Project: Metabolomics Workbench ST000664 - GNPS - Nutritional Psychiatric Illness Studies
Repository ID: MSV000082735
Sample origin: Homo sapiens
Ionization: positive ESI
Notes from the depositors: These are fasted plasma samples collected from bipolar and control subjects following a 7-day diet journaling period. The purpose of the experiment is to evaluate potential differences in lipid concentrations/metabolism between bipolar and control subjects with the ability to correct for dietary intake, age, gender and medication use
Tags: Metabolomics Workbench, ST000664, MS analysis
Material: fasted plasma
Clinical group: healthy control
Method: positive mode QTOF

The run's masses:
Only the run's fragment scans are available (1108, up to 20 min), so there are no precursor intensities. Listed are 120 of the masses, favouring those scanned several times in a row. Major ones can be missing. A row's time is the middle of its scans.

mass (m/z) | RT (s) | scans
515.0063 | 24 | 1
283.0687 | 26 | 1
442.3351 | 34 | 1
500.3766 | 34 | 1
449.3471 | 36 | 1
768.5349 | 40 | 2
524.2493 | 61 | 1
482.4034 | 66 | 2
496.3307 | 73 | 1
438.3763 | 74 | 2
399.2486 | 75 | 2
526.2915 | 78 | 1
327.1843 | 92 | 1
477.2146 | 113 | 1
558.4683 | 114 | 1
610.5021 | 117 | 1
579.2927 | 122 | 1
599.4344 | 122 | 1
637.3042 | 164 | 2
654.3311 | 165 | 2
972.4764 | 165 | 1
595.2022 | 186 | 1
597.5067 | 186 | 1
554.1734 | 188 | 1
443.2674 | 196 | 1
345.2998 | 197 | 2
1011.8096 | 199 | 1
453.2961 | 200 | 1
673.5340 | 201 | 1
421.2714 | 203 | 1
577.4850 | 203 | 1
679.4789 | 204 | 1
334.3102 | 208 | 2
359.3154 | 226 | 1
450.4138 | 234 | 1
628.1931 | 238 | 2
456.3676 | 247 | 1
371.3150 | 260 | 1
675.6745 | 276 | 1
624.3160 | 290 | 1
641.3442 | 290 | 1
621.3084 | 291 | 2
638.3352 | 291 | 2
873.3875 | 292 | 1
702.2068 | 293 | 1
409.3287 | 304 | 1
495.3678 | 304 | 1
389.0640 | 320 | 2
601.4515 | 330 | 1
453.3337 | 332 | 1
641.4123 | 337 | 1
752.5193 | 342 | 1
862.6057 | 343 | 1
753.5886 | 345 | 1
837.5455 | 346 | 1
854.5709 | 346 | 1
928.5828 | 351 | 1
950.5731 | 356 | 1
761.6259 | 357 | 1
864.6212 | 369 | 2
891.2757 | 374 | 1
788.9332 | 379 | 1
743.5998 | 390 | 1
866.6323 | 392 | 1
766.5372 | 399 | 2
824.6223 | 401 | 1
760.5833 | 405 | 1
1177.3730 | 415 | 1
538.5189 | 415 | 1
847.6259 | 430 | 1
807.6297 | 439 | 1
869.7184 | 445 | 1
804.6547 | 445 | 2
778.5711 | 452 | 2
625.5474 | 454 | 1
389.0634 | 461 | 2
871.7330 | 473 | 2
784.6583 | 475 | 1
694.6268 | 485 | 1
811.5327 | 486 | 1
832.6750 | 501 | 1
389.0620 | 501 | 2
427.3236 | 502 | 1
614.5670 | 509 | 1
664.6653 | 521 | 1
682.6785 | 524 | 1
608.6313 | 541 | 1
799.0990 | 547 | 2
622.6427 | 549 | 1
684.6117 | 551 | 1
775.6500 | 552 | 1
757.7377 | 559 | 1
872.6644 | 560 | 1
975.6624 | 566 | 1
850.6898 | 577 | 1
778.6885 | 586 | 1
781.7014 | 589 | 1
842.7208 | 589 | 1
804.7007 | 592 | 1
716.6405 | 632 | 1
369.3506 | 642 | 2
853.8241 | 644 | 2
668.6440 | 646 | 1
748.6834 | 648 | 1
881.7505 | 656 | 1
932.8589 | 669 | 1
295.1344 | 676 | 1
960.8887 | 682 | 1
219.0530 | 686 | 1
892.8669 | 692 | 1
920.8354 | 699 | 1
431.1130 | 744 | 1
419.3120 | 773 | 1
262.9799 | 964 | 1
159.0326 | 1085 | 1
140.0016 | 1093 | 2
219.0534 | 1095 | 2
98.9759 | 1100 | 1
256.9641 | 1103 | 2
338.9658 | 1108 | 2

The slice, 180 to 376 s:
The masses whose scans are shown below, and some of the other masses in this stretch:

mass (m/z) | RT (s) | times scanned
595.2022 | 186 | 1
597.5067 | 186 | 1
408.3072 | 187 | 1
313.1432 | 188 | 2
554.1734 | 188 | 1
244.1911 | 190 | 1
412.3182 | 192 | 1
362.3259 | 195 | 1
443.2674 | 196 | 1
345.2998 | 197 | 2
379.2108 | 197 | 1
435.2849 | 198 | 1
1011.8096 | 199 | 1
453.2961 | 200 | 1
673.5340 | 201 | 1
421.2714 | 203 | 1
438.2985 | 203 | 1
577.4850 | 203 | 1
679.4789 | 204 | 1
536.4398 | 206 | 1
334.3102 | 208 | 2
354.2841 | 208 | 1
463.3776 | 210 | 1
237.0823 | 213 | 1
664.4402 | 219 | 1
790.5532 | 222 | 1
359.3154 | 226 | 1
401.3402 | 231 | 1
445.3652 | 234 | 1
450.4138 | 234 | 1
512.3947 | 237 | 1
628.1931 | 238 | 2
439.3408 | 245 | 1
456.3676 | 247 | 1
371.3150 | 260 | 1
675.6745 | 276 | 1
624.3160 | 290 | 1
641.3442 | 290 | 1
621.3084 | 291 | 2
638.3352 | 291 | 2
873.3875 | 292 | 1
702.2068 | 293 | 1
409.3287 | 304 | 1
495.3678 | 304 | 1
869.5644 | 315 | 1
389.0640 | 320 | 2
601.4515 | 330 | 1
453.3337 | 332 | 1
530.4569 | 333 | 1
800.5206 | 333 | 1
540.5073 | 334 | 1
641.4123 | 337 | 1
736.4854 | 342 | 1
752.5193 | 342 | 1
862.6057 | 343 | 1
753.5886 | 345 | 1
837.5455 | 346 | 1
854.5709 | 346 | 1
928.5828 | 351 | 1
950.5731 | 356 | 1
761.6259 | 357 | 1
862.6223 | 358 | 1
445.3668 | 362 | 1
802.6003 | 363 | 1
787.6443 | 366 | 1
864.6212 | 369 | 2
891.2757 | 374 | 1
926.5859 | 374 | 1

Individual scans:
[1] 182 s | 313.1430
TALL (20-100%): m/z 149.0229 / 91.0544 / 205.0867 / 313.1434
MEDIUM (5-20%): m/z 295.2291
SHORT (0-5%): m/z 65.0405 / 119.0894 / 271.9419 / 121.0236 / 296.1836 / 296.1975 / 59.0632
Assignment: [M+H]+ of C19H20O4; probably Benzyl butyl phthalate, CCCCOC(=O)c1ccccc1C(=O)OCc1ccccc1 or a near isomer. A better scan would help confirm this. Estimated probability 0.77.
Annotated peaks:
  91.0544 = C7H7+
  149.0229 = C8H5O3+
  205.0867 = C12H13O3+
  313.1434 = precursor

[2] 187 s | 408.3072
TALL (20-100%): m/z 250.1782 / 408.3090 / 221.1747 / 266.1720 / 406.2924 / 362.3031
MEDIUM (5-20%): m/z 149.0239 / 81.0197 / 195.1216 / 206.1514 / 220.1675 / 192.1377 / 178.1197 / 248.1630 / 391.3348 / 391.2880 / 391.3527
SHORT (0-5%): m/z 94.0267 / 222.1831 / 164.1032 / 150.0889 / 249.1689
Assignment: Best ion formula, uncertain: C24H42NO4+. A better scan would help confirm this.

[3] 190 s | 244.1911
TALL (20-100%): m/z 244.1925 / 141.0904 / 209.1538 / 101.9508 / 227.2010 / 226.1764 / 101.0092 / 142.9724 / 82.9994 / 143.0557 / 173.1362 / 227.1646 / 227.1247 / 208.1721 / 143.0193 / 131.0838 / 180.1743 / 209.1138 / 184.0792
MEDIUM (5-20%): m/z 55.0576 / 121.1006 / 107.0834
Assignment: Composition C13H26NO3+; not identified further. A better scan would help confirm this. Much of the strong signal is not assigned to this ion.

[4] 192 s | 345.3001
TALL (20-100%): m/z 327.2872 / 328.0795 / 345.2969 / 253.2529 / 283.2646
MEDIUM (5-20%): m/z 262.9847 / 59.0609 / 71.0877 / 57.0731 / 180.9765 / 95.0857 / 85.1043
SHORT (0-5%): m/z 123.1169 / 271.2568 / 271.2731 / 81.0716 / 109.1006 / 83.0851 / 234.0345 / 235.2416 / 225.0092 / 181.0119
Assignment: C20H41O4+; most likely C20H40O4 as [M+H]+. No structure assigned. A better scan would help confirm this. Estimated probability 0.81.
Annotated peaks:
  95.0857 = C7H11+
  109.1006 = C8H13+
  123.1169 = C9H15+
  253.2529 = C17H33O+ (loss of C3H8O3)
  283.2646 = C18H35O2+ (loss of C2H6O2)
  327.2872 = C20H39O3+ (loss of H2O)
  345.2969 = precursor

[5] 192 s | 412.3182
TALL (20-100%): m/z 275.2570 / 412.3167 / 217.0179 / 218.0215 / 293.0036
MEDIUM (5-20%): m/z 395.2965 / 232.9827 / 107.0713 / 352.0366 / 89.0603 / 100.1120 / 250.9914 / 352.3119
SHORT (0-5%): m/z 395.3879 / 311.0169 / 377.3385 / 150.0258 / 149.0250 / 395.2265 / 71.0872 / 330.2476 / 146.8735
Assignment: By mass alone: 100.1120 C6H14N+, 89.0603 C4H9O2+. No formula scored well. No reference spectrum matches.

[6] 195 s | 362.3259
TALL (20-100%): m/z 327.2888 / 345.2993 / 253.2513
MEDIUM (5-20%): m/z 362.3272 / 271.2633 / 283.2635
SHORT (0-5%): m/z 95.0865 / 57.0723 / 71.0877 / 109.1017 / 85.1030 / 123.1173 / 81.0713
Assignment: Appears at about the same time as scan 4, and the two masses fit one molecule, C20H40O4, as [M+H]+ there and [M+NH4]+ here. Probably MG 17:0, C20H40O4, as [M+NH4]+. Estimated probability 0.83.
Annotated peaks:
  95.0865 = C7H11+
  253.2513 = C17H33O+
  271.2633 = C17H35O2+ (loss of C3H9NO2)
  283.2635 = C18H35O2+
  327.2888 = C20H39O3+ (loss of H2O + NH3)
  345.2993 = C20H41O4+ (loss of NH3)
  362.3272 = precursor

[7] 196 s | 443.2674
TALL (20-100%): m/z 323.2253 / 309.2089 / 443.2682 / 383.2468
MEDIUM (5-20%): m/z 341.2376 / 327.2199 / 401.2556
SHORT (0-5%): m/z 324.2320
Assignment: Mass differences fit C2H4O2 to 383.2468. Candidate ion formulas, none certain: C20H45O6P2+ 0.09. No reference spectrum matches.

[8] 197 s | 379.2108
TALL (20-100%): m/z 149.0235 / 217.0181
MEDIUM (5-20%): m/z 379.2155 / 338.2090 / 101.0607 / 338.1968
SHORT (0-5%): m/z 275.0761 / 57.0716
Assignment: Best ion formula, uncertain: C21H31O6+. A better scan would help confirm this. Estimated probability 0.69.
Annotated peaks:
  101.0607 = C5H9O2+
  149.0235 = C8H5O3+
  338.2090 = C19H30O5+•
  379.2155 = precursor

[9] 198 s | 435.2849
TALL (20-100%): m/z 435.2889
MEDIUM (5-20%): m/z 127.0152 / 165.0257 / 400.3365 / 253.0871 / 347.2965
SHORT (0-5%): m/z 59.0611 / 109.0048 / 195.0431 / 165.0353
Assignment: Best ion formula, uncertain: C22H44O6P+. Another ion of the same compound would help confirm this.

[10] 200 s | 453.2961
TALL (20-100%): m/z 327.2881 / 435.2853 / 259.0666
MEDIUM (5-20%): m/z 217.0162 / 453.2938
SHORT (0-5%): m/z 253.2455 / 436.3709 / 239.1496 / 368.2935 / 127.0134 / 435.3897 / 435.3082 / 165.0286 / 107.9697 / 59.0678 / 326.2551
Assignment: C22H46O7P+; most likely C22H45O7P as [M+H]+. No structure assigned. Estimated probability 0.75.
Ranked candidates for C22H45O7P [M+H]+:
  CCCCCCCCCCCCCCCCC(=O)OCC(O)COP(=O)(OC)OC (in silico) (0.16)
  not listed (0.84)
Annotated peaks:
  327.2881 = C20H39O3+
  435.2853 = C22H44O6P+ (loss of H2O)
  453.2938 = precursor

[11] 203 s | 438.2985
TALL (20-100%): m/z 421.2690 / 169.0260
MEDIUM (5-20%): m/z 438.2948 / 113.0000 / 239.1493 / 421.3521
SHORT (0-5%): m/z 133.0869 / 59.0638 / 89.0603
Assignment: Candidate ion formulas, none certain: C21H45NO6P+ 0.36. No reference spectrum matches.

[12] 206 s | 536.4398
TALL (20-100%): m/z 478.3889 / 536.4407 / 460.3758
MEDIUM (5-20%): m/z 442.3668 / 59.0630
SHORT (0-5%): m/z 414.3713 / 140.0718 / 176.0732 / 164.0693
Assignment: Candidate ion formulas, none certain: C31H58N3O4+ 0.28. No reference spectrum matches.

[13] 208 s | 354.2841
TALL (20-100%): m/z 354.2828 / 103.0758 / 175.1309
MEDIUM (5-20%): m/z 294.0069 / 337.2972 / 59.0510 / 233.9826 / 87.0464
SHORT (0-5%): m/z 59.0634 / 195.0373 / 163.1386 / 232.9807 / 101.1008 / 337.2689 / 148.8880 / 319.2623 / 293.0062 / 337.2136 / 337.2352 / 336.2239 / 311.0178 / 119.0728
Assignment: Best ion formula, uncertain: C17H40NO6+. A better scan would help confirm this.

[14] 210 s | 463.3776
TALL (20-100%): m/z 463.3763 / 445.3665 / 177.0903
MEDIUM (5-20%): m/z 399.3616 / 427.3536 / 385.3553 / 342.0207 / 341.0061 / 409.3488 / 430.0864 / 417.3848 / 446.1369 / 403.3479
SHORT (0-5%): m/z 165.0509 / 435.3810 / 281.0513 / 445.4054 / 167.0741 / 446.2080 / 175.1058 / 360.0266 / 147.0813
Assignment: Best ion formula, uncertain: C29H51O4+. Estimated probability 0.55.
Ranked candidates for C29H50O4 [M+H]+:
  Alpha-Tocospiro A, CC(=O)C1(O)C(C)=C(C)C(=O)C12CCC(C)(CCCC(C)CCCC(C)CCCC(C)C)O2 (0.23)
  CC1=C(CCC(C)(O)CCCC(C)CCCC(C)CCCC(C)C)C(=O)C2(C)OC2(C)C1=O (0.06)
  not listed (0.71)
Annotated peaks:
  177.0903 = C11H13O2+
  399.3616 = C28H47O+ (loss of CH2O2 + H2O)
  409.3488 = C29H45O+ (loss of 3 H2O)
  435.3810 = C28H51O3+ (loss of CO)
  445.3665 = C29H49O3+ (loss of H2O)
  463.3763 = precursor

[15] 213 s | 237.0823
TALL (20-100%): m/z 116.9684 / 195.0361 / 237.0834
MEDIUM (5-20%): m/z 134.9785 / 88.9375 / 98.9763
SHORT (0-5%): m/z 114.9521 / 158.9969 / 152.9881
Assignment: Likely inorganic or metal-containing ion. Estimated probability 0.93.

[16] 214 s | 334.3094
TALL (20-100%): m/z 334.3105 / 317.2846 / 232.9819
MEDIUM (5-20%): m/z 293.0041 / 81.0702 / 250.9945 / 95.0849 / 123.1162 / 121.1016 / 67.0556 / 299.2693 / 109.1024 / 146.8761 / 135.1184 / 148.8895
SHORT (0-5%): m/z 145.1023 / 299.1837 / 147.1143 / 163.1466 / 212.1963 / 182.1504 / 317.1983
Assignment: Best ion formula, uncertain: C22H40NO+. A better scan would help confirm this. Estimated probability 0.88.
Annotated peaks:
  81.0702 = C6H9+
  95.0849 = C7H11+
  109.1024 = C8H13+
  121.1016 = C9H13+
  123.1162 = C9H15+
  145.1023 = C11H13+
  317.2846 = C22H37O+ (loss of NH3)
  334.3105 = precursor

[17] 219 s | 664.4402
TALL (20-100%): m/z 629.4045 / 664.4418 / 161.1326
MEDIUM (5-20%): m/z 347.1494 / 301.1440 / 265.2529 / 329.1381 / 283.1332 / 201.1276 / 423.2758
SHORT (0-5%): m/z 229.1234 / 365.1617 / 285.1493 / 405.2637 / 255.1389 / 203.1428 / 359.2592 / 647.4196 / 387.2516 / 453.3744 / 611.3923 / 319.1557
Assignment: Best ion formula, uncertain: C37H62NO9+. Estimated probability 0.64.
Annotated peaks:
  161.1326 = C12H17+
  201.1276 = C14H17O+
  229.1234 = C15H17O2+
  265.2529 = C18H33O+
  283.1332 = C18H19O3+
  285.1493 = C18H21O3+
  301.1440 = C18H21O4+
  329.1381 = C19H21O5+
  347.1494 = C19H23O6+
  365.1617 = C19H25O7+
  423.2758 = C24H39O6+
  629.4045 = C37H57O8+ (loss of H2O + NH3)
  664.4418 = precursor

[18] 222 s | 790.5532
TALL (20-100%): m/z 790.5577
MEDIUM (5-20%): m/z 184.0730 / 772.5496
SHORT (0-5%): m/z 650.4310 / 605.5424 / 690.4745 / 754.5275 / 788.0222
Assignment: Best ion formula, uncertain: C42H81NO10P+. Estimated probability 0.90.
Annotated peaks:
  184.0730 = C5H15NO4P+
  690.4745 = C36H69NO9P+
  772.5496 = C42H79NO9P+ (loss of H2O)
  790.5577 = precursor

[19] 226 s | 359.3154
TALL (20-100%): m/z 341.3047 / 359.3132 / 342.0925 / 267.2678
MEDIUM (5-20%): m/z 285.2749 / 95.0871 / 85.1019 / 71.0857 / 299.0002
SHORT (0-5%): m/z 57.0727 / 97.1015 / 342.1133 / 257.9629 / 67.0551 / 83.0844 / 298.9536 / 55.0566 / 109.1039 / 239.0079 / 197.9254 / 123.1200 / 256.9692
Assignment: Probably MG 18:0, C21H42O4, as [M+H]+. A better scan would help confirm this. Estimated probability 0.71.
Annotated peaks:
  71.0857 = C5H11+
  85.1019 = C6H13+
  97.1015 = C7H13+
  267.2678 = C18H35O+ (loss of C3H8O3)
  341.3047 = C21H41O3+ (loss of H2O)
  359.3132 = precursor

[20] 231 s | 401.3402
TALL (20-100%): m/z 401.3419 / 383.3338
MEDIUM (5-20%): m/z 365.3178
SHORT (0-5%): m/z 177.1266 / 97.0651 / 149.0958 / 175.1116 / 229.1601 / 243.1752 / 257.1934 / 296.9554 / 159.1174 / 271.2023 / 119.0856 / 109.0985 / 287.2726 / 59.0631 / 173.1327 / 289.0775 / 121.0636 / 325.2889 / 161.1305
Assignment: [M+H]+ of C27H44O2; probably 7-alpha-hydroxy-4-cholesten-3-one, CC(C)CCCC(C)C1CCC2C3C(O)CC4=CC(=O)CCC4(C)C3CCC12C or a near isomer. Estimated probability 0.83. Likely class: Steroids and steroid derivatives.
Ranked candidates for C27H44O2 [M+H]+:
  7-alpha-hydroxy-4-cholesten-3-one, CC(C)CCCC(C)C1CCC2C3C(O)CC4=CC(=O)CCC4(C)C3CCC12C (0.47)
  CC(C)CCCC(C)C1CCC2C3C(O)CC4=CCC(=O)CC4(C)C3CCC12C (0.20)
  CC(C)CCCC(C)C1CC(O)C2C3CC=C4CC(=O)CCC4(C)C3CCC12C (0.11)
  CC(C)CCCC(C)C1CCC2C3CCC4=CC(=O)CCC4(C)C3C(O)CC12C (0.06)
  not listed (0.16)
Annotated peaks:
  97.0651 = C6H9O+
  119.0856 = C9H11+
  149.0958 = C10H13O+
  159.1174 = C12H15+
  173.1327 = C13H17+
  175.1116 = C12H15O+
  177.1266 = C12H17O+
  229.1601 = C16H21O+
  243.1752 = C17H23O+
  287.2726 = C21H35+
  325.2889 = C24H37+ (loss of C3H8O2)
  383.3338 = C27H43O+ (loss of H2O)
  401.3419 = precursor

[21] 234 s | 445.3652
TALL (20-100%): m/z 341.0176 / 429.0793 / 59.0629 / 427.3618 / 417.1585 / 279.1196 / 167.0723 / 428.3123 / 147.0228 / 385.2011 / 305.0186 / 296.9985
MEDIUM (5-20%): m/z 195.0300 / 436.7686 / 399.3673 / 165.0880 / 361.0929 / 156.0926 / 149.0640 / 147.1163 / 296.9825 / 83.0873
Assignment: By mass alone: 147.1163 C11H15+. No formula scored well. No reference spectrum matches.

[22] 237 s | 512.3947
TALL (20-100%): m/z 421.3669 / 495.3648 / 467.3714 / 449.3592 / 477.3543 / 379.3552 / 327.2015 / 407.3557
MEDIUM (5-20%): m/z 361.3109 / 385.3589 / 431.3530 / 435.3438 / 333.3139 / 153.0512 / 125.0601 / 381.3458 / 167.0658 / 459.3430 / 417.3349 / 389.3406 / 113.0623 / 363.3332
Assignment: C29H54NO6+; most likely C29H50O6 as [M+NH4]+. No structure assigned. Estimated probability 0.86.
Annotated peaks:
  125.0601 = C7H9O2+
  333.3139 = C23H41O+
  361.3109 = C24H41O2+
  379.3552 = C25H47O2+
  389.3406 = C26H45O2+
  417.3349 = C27H45O3+
  421.3669 = C27H49O3+ (loss of C2H5NO3)
  431.3530 = C28H47O3+
  467.3714 = C28H51O5+ (loss of CH3NO)
  477.3543 = C29H49O5+ (loss of H2O + NH3)
  495.3648 = C29H51O6+ (loss of NH3)

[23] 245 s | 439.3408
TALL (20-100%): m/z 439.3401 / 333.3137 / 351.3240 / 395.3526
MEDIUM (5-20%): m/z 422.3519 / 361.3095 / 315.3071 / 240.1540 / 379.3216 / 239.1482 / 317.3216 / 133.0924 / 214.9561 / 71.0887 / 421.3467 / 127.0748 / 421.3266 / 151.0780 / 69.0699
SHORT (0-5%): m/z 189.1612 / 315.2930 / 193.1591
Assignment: C26H47O5+; most likely C26H46O5 as [M+H]+. No structure assigned. Estimated probability 0.88.
Ranked candidates for C26H46O5 [M+H]+:
  CCCCCCCCCCCCCCCCCC=C1CC(CO)(COC(C)=O)OC1=O (0.46)
  not listed (0.54)
Annotated peaks:
  69.0699 = C5H9+
  127.0748 = C7H11O2+
  193.1591 = C13H21O+
  315.3071 = C23H39+
  317.3216 = C23H41+
  333.3137 = C23H41O+
  351.3240 = C23H43O2+ (loss of C3H4O3)
  361.3095 = C24H41O2+ (loss of C2H6O3)
  379.3216 = C24H43O3+ (loss of C2H4O2)
  395.3526 = C25H47O3+ (loss of CO2)
  439.3401 = precursor

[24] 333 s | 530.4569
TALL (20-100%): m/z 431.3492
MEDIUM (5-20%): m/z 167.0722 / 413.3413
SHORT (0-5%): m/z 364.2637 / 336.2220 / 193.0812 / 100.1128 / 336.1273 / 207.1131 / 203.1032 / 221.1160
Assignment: C34H60NO3+; most likely C34H59NO3 as [M+H]+. No structure assigned. Estimated probability 0.85.
Annotated peaks:
  167.0722 = C12H9N+•
  413.3413 = C28H45O2+
  431.3492 = C28H47O3+ (loss of C6H13N)

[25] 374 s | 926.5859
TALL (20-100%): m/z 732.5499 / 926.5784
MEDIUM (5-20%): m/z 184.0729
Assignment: Best ion formula, uncertain: C51H86NNaO10P+. Another ion of the same compound would help confirm this. Estimated probability 0.55.

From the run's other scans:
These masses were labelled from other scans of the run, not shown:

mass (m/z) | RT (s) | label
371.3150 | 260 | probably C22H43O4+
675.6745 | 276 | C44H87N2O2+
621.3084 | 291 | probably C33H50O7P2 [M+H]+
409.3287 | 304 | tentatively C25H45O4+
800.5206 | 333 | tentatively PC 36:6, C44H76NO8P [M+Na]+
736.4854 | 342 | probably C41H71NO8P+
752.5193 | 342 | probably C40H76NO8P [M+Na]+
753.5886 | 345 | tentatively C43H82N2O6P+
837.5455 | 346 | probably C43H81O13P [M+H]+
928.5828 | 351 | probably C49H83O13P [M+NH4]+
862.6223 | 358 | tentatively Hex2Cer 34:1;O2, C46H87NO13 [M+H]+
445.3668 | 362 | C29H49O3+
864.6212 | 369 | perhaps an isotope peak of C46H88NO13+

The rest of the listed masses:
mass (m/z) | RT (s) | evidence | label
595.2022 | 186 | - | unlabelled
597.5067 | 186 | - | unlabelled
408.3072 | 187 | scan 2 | tentatively C24H42NO4+
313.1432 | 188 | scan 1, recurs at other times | likely Benzyl butyl phthalate or an isomer, C19H20O4 [M+H]+, usually a lab contaminant (perhaps background, or a peak's tail)
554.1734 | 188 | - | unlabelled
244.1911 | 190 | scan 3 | probably C13H26NO3+ (the spectrum may be mixed)
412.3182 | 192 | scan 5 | unlabelled
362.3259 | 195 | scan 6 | likely MG 17:0, C20H40O4 [M+NH4]+
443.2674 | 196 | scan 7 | unlabelled
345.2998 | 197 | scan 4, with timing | probably [M+H]+ of the molecule that gives 362.3259 (likely MG 17:0)
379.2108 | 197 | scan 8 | tentatively C21H31O6+
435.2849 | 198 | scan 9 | tentatively C22H44O6P+
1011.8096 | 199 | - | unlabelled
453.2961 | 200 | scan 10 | probably C22H45O7P [M+H]+
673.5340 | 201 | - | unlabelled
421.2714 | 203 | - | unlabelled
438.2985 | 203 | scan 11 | unlabelled
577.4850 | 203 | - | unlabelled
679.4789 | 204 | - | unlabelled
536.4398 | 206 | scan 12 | unlabelled
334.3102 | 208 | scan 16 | tentatively C22H40NO+
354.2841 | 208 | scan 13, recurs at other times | tentatively C17H40NO6+ (perhaps background, or a peak's tail)
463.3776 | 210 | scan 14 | tentatively C29H51O4+
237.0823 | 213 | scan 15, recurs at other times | probably an inorganic or metal-containing ion (perhaps background, or a peak's tail)
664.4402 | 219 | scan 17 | tentatively C37H62NO9+
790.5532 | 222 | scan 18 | tentatively C42H81NO10P+
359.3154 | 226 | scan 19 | likely MG 18:0, C21H42O4 [M+H]+
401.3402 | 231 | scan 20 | likely 7-alpha-hydroxy-4-cholesten-3-one or an isomer, C27H44O2 [M+H]+
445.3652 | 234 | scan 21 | unlabelled
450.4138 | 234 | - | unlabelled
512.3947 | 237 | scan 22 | probably C29H50O6 [M+NH4]+
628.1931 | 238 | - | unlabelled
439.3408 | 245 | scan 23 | probably C26H46O5 [M+H]+
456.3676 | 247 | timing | probably [M+NH4]+ of the molecule that gives 439.3408 (C26H46O5)
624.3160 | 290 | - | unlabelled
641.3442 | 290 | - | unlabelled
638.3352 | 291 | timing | probably [M+NH4]+ of the molecule that gives 621.3084 (C33H50O7P2)
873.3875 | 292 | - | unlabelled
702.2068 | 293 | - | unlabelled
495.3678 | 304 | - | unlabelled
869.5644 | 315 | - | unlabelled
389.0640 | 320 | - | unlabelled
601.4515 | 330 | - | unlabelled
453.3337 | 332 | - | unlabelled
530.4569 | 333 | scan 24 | probably C34H59NO3 [M+H]+
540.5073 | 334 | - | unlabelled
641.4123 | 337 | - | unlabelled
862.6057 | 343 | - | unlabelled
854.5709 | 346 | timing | probably [M+NH4]+ of the molecule that gives 837.5455 (C43H81O13P)
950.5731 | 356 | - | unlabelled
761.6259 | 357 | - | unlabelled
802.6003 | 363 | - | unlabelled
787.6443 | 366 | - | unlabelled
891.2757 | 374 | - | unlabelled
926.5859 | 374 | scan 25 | tentatively C51H86NNaO10P+

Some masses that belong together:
- At 195 s, 2 masses probably come from one molecule, likely MG 17:0 (C20H40O4): 362.3259 [M+NH4]+ and 345.2998 [M+H]+.
- At 245 s, 2 masses probably come from one molecule, C26H46O5: 439.3408 [M+H]+ and 456.3676 [M+NH4]+.
- At 291 s, 2 masses probably come from one molecule, C33H50O7P2: 621.3084 [M+H]+ and 638.3352 [M+NH4]+.
- At 346 s, 2 masses probably come from one molecule, C43H81O13P: 837.5455 [M+H]+ and 854.5709 [M+NH4]+.